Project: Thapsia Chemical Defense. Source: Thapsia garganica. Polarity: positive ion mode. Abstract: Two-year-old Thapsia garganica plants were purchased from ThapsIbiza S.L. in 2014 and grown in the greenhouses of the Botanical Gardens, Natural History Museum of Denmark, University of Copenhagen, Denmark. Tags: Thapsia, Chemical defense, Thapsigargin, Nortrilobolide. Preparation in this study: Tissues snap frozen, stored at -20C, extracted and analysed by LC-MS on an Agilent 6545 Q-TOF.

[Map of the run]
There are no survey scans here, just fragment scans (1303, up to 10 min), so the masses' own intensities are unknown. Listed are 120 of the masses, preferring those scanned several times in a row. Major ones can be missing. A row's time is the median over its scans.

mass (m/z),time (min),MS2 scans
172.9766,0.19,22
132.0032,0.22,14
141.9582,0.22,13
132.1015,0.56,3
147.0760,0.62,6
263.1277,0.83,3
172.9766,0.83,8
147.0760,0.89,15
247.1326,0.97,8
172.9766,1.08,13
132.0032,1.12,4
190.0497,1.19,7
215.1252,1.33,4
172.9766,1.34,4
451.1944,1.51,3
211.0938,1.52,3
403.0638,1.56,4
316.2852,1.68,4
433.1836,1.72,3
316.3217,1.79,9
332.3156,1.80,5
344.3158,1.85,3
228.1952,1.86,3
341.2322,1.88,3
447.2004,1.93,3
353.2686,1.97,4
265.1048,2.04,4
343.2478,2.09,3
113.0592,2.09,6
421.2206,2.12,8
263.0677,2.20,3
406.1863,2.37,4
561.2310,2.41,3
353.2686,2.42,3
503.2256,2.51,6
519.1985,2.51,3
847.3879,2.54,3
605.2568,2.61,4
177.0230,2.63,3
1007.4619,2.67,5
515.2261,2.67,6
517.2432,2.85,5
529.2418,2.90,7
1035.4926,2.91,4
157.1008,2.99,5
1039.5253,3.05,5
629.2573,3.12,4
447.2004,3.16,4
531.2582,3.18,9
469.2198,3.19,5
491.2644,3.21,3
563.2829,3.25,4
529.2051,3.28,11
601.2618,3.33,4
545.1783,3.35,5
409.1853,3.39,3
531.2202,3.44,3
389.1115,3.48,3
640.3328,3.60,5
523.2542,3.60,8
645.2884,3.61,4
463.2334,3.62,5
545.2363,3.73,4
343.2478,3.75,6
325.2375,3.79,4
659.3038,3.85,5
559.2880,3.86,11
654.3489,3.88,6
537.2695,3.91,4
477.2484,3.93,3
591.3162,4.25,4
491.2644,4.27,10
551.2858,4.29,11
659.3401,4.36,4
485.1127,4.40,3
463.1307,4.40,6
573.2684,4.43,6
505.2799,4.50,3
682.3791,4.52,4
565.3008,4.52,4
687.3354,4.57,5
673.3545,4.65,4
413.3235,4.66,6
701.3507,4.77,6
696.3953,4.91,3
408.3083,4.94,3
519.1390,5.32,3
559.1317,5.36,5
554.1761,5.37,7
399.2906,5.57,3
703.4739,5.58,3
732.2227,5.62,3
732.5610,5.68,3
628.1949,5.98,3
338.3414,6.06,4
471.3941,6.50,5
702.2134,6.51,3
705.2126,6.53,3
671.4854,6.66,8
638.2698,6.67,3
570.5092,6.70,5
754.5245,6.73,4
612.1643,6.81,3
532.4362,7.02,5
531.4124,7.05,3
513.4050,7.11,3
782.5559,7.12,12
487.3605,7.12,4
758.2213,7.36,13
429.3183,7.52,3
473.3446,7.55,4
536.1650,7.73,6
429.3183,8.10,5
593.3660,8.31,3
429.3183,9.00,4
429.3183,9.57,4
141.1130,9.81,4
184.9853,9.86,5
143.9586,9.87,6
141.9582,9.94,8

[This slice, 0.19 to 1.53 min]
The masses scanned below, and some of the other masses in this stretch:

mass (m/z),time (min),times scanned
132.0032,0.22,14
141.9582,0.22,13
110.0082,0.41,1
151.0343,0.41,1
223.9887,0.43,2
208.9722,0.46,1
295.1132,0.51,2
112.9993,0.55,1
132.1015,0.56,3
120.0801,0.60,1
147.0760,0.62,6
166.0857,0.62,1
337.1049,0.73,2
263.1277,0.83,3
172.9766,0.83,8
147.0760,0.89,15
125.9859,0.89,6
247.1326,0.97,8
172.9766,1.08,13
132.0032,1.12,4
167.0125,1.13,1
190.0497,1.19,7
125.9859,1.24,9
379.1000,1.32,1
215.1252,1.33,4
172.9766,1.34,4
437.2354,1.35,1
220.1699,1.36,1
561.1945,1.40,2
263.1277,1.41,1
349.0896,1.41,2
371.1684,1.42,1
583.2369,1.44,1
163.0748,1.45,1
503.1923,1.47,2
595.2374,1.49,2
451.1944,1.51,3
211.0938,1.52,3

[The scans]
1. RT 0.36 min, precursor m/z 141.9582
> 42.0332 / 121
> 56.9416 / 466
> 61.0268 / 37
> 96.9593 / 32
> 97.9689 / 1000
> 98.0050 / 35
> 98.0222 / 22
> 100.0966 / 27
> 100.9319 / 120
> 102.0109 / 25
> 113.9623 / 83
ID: Likely inorganic or metal-containing ion.

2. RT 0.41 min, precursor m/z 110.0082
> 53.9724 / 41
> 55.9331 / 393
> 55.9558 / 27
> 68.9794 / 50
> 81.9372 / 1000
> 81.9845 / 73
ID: Likely inorganic or metal-containing ion.

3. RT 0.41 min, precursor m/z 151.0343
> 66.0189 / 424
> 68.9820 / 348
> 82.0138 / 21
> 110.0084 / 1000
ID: Ion formula probably C3H7N2O5+. Another ion of the same compound would help confirm this.
Assigned peaks:
  110.0084: CH4NO5+ (loss of C2H3N)

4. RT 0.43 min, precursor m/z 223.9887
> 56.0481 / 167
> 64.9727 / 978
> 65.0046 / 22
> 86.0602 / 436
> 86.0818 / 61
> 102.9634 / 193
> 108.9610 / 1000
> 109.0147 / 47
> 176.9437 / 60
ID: Likely inorganic or metal-containing ion.

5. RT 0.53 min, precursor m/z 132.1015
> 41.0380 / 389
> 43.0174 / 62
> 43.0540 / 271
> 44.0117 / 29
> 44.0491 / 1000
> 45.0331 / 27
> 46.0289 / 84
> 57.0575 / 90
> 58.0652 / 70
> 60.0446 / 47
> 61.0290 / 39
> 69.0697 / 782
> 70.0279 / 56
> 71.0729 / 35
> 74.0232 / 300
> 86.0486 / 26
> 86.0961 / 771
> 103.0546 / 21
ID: Tentatively Leucine, CC(C)CC(N)C(=O)O or a related isomer (C6H13NO2, [M+H]+). Class: Carboxylic acids and derivatives.
Assigned peaks:
  41.0380: C3H5+ (loss of C3H9NO2)
  43.0174: C2H3O+ (loss of C4H11NO)
  43.0540: C3H7+ (loss of C3H7NO2)
  44.0491: C2H6N+ (loss of C4H8O2)
  46.0289: CH4NO+ (loss of C5H10O)
  58.0652: C3H8N+ (loss of C3H6O2)
  60.0446: C2H6NO+ (loss of C4H8O)
  69.0697: C5H9+ (loss of CH5NO2)
  70.0279: C3H4NO+
  74.0232: C2H4NO2+ (loss of C4H10)
  86.0961: C5H12N+ (loss of CH2O2)

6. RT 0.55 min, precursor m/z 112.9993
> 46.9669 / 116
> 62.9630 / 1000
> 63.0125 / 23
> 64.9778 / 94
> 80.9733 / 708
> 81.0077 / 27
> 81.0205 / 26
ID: [M+H]+ of CH5O4P; best candidate, uncertain: Methyl dihydrogen phosphate, COP(=O)(O)O. Class: Organic phosphoric acids and derivatives.
Chance of each structure for CH5O4P [M+H]+:
  Methyl dihydrogen phosphate, COP(=O)(O)O, p=0.60
  other, p=0.40
Assigned peaks:
  80.9733: H2O3P+ (loss of CH4O)

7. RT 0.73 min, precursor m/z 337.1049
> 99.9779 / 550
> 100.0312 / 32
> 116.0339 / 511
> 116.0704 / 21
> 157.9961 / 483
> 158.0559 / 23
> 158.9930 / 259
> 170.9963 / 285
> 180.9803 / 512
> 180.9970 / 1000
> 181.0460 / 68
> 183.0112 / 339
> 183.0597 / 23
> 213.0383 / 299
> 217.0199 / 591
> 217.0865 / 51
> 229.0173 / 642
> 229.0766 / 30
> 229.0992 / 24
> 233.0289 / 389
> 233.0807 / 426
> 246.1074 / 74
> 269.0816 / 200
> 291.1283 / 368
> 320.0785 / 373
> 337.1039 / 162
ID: Precursor loses NH3 to 320.0785. Fragments with one fitting formula: 116.0339 C4H6NO3+. Ranked ion formulas (unconfirmed): C12H21N2O7S+ 0.46.

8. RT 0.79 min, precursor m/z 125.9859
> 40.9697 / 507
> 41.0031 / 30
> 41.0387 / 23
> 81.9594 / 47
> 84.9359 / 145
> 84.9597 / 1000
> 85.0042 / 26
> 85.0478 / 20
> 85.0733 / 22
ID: Likely inorganic or metal-containing ion.

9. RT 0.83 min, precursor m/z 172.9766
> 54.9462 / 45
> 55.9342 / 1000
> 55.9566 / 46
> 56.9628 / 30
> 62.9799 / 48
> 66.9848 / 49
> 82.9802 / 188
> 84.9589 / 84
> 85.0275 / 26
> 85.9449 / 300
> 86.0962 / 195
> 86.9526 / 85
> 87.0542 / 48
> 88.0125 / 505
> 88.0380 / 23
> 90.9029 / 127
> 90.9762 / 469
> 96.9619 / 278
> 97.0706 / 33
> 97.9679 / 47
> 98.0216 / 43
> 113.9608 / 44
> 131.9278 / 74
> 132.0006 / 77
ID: Likely inorganic or metal-containing ion.

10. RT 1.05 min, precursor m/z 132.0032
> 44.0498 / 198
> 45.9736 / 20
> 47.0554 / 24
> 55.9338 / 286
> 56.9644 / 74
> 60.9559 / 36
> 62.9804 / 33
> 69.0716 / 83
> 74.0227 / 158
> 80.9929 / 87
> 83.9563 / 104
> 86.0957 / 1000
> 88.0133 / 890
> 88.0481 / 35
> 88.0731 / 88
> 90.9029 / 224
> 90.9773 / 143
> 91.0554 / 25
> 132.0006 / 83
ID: Likely salt cluster ion: C3H4NO2Na2+. A better scan would help confirm this.

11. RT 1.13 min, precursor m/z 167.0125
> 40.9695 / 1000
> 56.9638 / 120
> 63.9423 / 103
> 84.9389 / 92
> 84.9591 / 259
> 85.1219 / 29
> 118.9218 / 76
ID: Likely inorganic or metal-containing ion.

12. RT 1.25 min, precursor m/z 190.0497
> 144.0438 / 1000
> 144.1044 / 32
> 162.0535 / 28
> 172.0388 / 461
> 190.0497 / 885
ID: Likely Kynurenic acid, O=C(O)c1cc(=O)c2ccccc2[nH]1 (C10H7NO3, [M+H]+).
Chance of each structure for C10H7NO3 [M+H]+:
  Kynurenic acid, O=C(O)c1cc(=O)c2ccccc2[nH]1, p=0.78
  8-hydroxy-2-quinolinecarboxylic acid, O=C(O)c1ccc2cccc(O)c2n1, p=0.04
  other, p=0.18
Assigned peaks:
  144.0438: C9H6NO+ (loss of CH2O2)
  172.0388: C10H6NO2+ (loss of H2O)
  190.0497: C10H8NO3+ precursor

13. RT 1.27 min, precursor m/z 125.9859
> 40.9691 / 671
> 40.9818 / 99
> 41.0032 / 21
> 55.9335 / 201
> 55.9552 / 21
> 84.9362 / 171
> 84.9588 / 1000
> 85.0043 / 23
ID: Likely inorganic or metal-containing ion.

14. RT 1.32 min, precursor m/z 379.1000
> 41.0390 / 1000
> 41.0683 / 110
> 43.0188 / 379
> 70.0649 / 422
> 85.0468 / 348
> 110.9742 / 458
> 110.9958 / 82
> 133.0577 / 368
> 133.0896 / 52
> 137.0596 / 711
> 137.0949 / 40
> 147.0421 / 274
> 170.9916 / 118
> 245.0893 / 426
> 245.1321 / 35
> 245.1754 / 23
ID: Fragments with one fitting formula: 70.0649 C4H8N+, 43.0188 C2H3O+, 41.0390 C3H5+. Commonly read as 70.0649 (proline immonium), though other structures fit.

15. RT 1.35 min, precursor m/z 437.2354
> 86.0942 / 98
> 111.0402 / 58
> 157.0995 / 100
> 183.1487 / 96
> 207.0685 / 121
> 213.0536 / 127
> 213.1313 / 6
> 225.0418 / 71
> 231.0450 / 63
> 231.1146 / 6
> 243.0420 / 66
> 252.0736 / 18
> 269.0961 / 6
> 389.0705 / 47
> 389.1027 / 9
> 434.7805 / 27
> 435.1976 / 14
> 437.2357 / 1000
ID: Ion formula probably C18H38NaO10+. Another ion of the same compound would help confirm this.

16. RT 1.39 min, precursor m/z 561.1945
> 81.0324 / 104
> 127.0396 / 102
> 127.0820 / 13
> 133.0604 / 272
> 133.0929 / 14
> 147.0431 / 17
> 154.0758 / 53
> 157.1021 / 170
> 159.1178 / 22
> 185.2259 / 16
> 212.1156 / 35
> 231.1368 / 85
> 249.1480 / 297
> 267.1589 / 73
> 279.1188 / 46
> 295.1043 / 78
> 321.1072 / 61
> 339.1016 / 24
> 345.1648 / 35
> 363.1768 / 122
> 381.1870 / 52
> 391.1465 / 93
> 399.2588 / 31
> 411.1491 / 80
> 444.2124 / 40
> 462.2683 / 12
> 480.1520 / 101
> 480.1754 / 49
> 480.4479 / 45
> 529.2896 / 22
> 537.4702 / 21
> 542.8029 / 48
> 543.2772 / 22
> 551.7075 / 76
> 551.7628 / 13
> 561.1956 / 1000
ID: Ion formula probably C26H34NaO12+.
Assigned peaks:
  81.0324: C5H5O+
  127.0396: C6H7O3+
  147.0431: C9H7O2+
  212.1156: C13H17NaO+•
  231.1368: C15H19O2+
  249.1480: C15H21O3+
  267.1589: C15H23O4+
  279.1188: C13H20NaO5+
  321.1072: C18H18NaO4+
  339.1016: C14H20NaO8+
  345.1648: C18H26NaO5+
  561.1956: C26H34NaO12+ precursor

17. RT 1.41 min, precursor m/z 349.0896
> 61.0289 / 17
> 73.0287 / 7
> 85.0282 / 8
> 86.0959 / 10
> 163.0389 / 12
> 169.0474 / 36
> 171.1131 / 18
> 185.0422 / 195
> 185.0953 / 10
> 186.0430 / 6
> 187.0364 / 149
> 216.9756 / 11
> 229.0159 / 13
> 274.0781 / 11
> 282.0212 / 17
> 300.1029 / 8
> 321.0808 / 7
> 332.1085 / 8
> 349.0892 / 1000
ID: Ion C15H18NaO8+, likely [M+Na]+ of C15H18O8; structure open.
Chance of each structure for C15H18O8 [M+Na]+:
  O=C(O)C=Cc1ccc(OC2OC(CO)C(O)C(O)C2O)cc1, p=0.16
  O=C(O)C=Cc1ccccc1OC1OC(CO)C(O)C(O)C1O, p=0.05
  other, p=0.79
Assigned peaks:
  61.0289: C2H5O2+
  85.0282: C4H5O2+
  163.0389: C9H7O3+ (loss of C6H11NaO5)
  169.0474: C6H10NaO4+ (loss of C9H8O4)
  185.0422: C6H10NaO5+ (loss of C9H8O3)
  185.0953: C13H13O+ (loss of C2H5NaO7)
  187.0364: C9H8NaO3+ (loss of C6H10O5)
  349.0892: C15H18NaO8+ precursor

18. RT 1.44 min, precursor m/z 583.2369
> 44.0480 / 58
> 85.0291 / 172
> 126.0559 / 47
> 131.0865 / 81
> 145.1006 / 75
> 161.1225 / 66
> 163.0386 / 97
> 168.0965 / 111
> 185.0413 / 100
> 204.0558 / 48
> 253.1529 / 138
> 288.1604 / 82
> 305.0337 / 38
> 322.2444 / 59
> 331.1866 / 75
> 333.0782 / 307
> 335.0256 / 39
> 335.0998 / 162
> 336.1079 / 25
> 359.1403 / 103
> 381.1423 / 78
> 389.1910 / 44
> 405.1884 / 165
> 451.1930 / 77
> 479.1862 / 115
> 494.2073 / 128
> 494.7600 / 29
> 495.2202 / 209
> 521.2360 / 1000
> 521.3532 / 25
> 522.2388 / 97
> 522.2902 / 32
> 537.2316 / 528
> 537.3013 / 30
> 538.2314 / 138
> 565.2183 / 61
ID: Precursor loses CH2O2 to 537.2316. Fragments with one fitting formula: 145.1006 C11H13+, 85.0291 C4H5O2+.

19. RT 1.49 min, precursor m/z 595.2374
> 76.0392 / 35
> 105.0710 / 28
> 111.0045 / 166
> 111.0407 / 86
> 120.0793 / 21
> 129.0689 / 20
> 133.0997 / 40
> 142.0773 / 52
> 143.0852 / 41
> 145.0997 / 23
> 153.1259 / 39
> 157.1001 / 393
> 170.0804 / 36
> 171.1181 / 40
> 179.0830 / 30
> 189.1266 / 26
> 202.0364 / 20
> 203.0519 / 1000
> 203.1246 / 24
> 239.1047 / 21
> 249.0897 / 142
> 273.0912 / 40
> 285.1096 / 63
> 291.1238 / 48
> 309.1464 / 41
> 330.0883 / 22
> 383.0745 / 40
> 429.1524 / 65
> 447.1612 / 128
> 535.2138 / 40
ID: Ion C27H40NaO13+, likely [M+Na]+ of C27H40O13; structure open. Class: Prenol lipids.
Assigned peaks:
  111.0045: C3H4NaO3+
  111.0407: C4H8NaO2+
  133.0997: C10H13+
  143.0852: C11H11+
  157.1001: C12H13+
  203.0519: C6H12NaO6+
  273.0912: C19H13O2+
  291.1238: C16H19O5+
  429.1524: C21H26NaO8+ (loss of C6H14O5)
  447.1612: C21H28NaO9+ (loss of C6H12O4)

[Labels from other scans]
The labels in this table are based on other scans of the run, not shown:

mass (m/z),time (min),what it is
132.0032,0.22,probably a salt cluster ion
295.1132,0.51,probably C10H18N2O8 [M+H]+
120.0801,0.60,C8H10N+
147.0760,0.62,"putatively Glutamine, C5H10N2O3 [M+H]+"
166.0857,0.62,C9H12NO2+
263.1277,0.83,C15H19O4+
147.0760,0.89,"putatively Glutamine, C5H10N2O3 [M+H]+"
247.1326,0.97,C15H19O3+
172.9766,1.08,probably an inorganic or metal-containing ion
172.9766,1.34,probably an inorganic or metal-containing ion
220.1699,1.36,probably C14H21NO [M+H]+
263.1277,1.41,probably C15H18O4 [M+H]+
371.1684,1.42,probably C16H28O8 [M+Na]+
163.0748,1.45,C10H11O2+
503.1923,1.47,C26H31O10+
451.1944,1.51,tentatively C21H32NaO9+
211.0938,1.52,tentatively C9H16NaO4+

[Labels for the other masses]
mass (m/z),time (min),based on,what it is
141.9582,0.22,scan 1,probably an inorganic or metal-containing ion
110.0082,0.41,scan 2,probably an inorganic or metal-containing ion
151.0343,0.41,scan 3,tentatively C3H7N2O5+
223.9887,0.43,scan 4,probably an inorganic or metal-containing ion
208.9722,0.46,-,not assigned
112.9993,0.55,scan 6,"tentatively Methyl dihydrogen phosphate, CH5O4P [M+H]+"
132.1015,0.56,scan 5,"tentatively Leucine or an isomer, C6H13NO2 [M+H]+"
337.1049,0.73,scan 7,not assigned
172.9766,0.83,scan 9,probably an inorganic or metal-containing ion
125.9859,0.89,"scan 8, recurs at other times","probably an inorganic or metal-containing ion (perhaps background, or a peak's tail)"
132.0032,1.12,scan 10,probably a salt cluster ion
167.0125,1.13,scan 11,probably an inorganic or metal-containing ion
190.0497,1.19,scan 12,"likely Kynurenic acid, C10H7NO3 [M+H]+"
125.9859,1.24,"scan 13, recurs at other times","probably an inorganic or metal-containing ion (perhaps background, or a peak's tail)"
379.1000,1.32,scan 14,not assigned
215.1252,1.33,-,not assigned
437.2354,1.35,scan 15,tentatively C18H38NaO10+
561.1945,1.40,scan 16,tentatively C26H34NaO12+
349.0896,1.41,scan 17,probably C15H18O8 [M+Na]+
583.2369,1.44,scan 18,not assigned
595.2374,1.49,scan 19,probably C27H40O13 [M+Na]+